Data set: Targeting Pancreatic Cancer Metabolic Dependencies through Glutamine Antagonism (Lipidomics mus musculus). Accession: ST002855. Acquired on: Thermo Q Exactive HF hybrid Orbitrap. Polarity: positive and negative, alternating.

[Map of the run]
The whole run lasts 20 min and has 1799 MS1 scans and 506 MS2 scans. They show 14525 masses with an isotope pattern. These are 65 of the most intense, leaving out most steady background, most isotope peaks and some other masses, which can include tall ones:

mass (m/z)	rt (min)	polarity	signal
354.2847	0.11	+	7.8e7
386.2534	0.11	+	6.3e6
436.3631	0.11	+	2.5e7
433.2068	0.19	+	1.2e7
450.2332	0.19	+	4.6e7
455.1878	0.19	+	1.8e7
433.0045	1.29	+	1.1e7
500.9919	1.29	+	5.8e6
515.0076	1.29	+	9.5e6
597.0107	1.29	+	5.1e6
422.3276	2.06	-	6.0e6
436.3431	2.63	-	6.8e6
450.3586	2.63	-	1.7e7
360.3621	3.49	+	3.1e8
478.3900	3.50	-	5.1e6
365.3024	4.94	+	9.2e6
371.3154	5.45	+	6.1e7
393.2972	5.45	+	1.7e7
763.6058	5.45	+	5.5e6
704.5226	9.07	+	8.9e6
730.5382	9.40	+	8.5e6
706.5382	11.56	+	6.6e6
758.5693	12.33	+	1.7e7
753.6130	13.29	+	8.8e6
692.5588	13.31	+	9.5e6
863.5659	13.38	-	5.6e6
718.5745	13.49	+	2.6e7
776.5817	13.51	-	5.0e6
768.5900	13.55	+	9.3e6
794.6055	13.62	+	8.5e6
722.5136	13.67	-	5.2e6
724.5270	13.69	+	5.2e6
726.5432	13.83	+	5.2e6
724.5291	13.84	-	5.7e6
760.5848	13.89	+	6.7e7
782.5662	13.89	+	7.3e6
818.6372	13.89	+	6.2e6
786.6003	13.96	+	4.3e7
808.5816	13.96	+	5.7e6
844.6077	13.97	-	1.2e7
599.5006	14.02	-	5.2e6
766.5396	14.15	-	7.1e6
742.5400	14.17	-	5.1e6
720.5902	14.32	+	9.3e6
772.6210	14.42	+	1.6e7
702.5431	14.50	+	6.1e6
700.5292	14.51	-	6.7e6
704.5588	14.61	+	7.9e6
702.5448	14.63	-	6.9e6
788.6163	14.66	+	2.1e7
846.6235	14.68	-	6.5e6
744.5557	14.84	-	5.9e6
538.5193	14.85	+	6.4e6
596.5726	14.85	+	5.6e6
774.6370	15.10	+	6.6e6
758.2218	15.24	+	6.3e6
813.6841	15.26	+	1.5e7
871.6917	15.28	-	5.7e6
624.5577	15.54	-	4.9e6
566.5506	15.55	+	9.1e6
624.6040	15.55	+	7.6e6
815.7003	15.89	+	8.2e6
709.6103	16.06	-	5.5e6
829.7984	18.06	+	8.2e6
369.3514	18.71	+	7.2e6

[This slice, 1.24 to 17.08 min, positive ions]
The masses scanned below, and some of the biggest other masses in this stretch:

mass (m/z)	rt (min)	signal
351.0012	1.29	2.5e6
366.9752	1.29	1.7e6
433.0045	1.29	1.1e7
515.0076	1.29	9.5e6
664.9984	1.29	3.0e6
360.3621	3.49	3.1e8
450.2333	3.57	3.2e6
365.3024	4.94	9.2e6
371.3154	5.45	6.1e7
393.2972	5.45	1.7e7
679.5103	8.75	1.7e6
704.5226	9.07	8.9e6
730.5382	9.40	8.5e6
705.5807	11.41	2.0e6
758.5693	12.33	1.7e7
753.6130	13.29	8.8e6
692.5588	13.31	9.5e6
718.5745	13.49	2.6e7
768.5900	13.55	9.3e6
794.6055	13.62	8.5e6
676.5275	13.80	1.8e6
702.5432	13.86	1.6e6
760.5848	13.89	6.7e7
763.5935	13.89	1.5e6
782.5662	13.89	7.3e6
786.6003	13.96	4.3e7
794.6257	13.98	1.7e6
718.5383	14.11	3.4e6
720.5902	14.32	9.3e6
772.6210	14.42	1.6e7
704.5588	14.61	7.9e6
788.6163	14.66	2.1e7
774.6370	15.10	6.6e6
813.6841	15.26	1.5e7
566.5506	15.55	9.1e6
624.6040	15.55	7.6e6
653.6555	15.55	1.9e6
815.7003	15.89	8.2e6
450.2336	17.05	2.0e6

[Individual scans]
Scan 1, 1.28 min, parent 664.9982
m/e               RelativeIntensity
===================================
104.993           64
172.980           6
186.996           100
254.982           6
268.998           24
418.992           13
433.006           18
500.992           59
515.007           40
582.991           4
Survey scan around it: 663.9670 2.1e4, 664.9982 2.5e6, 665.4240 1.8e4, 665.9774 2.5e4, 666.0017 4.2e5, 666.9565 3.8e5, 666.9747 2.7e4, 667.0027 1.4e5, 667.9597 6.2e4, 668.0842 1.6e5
Ranked ion formulas (unconfirmed): C20H19N4O16P2S+, score 0.13. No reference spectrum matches.

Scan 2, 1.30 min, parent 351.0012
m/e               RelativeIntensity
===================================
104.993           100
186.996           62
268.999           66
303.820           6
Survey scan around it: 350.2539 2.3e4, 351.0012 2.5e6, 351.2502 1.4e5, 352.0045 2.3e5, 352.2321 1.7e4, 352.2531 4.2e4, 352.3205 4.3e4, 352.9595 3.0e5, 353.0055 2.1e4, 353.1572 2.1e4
Likely salt cluster ion: C8H12O8Na5+.

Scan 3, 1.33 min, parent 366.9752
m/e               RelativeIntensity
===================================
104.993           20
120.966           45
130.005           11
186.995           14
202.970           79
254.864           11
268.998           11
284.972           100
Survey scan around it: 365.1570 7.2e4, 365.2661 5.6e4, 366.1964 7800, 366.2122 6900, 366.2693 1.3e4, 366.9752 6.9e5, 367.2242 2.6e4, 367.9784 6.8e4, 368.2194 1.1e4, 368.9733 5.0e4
Likely inorganic or metal-containing ion.

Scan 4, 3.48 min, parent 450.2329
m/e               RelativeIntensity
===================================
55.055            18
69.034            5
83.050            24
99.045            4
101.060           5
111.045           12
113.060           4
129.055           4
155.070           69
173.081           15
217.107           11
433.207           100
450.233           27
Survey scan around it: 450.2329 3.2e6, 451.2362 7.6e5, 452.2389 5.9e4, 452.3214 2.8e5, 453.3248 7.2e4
Ion formula C20H36NO10+; adduct and structure open. A better scan would help confirm this.
Peak assignments: 55.055 = C4H7+ | 69.034 = C4H5O+ | 83.050 = C5H7O+ | 99.045 = C5H7O2+ | 101.060 = C5H9O2+ | 111.045 = C6H7O2+ | 113.060 = C6H9O2+ | 129.055 = C6H9O3+ | 155.070 = C8H11O3+ | 173.081 = C8H13O4+ | 217.107 = C10H17O5+ | 450.233 = C20H36NO10+ (precursor)

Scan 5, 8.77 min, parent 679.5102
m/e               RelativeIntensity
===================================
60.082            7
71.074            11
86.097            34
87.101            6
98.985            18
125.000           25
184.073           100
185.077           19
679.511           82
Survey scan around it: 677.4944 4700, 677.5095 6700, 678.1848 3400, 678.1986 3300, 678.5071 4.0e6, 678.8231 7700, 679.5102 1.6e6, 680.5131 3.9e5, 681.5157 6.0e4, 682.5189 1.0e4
[M+H]+ of PC 28:0, C36H72NO8P. The selected precursor is its M+1 isotope peak.

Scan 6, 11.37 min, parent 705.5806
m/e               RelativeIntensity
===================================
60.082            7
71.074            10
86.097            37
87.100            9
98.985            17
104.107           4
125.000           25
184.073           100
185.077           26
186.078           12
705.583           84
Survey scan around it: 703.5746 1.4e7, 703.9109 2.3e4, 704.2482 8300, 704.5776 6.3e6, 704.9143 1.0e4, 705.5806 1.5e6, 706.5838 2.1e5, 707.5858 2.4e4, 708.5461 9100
By mass alone: 86.097 C5H12N+, 60.082 C3H10N+. Formula: undetermined. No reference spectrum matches.

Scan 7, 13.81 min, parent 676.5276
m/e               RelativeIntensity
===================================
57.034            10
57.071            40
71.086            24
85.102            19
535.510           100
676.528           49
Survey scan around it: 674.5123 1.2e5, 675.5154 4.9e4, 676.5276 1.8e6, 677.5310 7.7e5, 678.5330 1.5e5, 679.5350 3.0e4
Tentative composition C37H75NO7P+.

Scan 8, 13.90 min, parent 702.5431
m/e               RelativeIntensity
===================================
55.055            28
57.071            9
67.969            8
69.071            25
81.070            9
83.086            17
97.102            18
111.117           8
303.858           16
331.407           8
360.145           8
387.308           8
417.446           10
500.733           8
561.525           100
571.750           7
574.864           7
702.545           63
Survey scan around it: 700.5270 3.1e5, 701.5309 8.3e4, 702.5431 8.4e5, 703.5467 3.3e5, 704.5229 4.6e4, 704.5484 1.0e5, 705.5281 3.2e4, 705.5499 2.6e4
Ion formula C39H77NO7P+; adduct and structure open.

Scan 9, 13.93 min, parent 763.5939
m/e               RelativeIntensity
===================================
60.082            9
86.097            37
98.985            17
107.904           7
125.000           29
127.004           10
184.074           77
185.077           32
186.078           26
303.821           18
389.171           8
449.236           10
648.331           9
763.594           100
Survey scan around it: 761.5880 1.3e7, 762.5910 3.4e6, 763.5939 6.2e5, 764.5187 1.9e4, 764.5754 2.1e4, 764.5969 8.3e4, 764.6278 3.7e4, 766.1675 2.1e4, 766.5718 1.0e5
By mass alone: 86.097 C5H12N+, 60.082 C3H10N+. Formula: undetermined. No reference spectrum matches.

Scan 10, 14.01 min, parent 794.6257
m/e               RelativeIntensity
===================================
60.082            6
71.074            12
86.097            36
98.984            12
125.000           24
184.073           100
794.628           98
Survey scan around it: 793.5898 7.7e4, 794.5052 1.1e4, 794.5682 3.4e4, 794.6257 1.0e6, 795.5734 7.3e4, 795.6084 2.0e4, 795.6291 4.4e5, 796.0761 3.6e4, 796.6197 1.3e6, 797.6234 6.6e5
By mass alone: 86.097 C5H12N+, 60.082 C3H10N+. Formula: undetermined. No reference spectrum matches.

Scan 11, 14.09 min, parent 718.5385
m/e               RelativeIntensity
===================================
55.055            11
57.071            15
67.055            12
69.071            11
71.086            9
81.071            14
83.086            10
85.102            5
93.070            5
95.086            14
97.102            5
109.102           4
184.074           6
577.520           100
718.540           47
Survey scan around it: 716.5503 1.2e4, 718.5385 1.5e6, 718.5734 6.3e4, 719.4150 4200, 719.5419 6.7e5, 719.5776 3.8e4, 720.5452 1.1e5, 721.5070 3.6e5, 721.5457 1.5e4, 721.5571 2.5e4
Ion formula C39H77NO8P+; adduct and structure open.

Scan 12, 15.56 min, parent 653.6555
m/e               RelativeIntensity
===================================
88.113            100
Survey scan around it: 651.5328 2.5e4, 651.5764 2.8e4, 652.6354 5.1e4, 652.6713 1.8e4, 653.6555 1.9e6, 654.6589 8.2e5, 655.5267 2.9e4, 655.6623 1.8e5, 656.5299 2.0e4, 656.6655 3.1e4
By mass alone: 88.113 C5H14N+. Ranked ion formulas (unconfirmed): C41H85N2O3+, score 0.73. If right, neutral C41H84N2O3, [M+H]+. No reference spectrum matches.

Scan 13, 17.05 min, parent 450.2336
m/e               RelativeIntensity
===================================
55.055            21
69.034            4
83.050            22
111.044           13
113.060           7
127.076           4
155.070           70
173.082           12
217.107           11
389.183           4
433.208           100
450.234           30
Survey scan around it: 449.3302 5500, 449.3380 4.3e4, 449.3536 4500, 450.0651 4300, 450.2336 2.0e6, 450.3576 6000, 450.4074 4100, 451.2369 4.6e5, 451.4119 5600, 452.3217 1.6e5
Ion formula C20H36NO10+; adduct and structure open.
Peak assignments: 55.055 = C4H7+ | 69.034 = C4H5O+ | 83.050 = C5H7O+ | 111.044 = C6H7O2+ | 113.060 = C6H9O2+ | 127.076 = C7H11O2+ | 155.070 = C8H11O3+ | 173.082 = C8H13O4+ | 217.107 = C10H17O5+ | 389.183 = C18H29O9+ (C2H7NO lost) | 450.234 = C20H36NO10+ (precursor)

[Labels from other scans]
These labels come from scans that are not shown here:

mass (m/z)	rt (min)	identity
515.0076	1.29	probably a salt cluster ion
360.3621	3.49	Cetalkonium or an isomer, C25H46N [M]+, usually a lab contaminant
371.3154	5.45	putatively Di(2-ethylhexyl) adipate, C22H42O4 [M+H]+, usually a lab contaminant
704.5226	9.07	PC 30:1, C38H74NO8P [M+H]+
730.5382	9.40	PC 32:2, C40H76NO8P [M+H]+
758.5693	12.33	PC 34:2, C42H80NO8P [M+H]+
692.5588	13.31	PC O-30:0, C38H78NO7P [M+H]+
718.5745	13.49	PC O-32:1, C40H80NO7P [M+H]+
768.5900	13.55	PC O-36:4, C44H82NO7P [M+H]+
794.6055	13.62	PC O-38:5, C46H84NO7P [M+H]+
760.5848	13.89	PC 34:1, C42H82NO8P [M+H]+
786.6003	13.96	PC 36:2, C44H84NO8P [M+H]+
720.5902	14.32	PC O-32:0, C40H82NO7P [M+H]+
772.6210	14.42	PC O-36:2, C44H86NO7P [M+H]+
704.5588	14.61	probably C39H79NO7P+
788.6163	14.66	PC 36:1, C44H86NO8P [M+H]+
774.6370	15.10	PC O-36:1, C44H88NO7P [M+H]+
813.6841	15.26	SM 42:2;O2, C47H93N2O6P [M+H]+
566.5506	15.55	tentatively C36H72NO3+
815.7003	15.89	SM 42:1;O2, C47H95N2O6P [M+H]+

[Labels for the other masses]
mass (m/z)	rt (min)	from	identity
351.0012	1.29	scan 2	probably a salt cluster ion
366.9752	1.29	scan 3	probably an inorganic or metal-containing ion
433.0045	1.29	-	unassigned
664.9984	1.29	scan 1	unassigned
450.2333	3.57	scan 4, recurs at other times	probably C20H36NO10+ (perhaps background, or a peak's tail)
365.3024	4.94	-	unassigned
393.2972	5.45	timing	probably [M+Na]+ of the molecule that gives 371.3154 (putatively Di(2-ethylhexyl) adipate), usually a lab contaminant
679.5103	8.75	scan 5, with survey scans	probably an isotope peak of 678.5071
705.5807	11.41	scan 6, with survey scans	probably an isotope peak of 703.5747
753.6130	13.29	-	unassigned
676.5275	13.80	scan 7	tentatively C37H75NO7P+
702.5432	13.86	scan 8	probably C39H77NO7P+
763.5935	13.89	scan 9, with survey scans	probably an isotope peak of 760.5848
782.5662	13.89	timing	probably [M+Na]+ of the molecule that gives 760.5848 (PC 34:1)
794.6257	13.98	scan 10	unassigned
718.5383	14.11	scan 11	probably C39H77NO8P+
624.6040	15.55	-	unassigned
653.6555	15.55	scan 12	unassigned
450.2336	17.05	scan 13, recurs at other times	C20H36NO10+ (perhaps background, or a peak's tail)

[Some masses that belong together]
- At 5.45 min, 2 masses probably come from one molecule, putatively Di(2-ethylhexyl) adipate (C22H42O4), usually a lab contaminant: 371.3154 [M+H]+ and 393.2972 [M+Na]+.
- At 13.89 min, 2 masses probably come from one molecule, PC 34:1 (C42H82NO8P): 760.5848 [M+H]+ and 782.5662 [M+Na]+.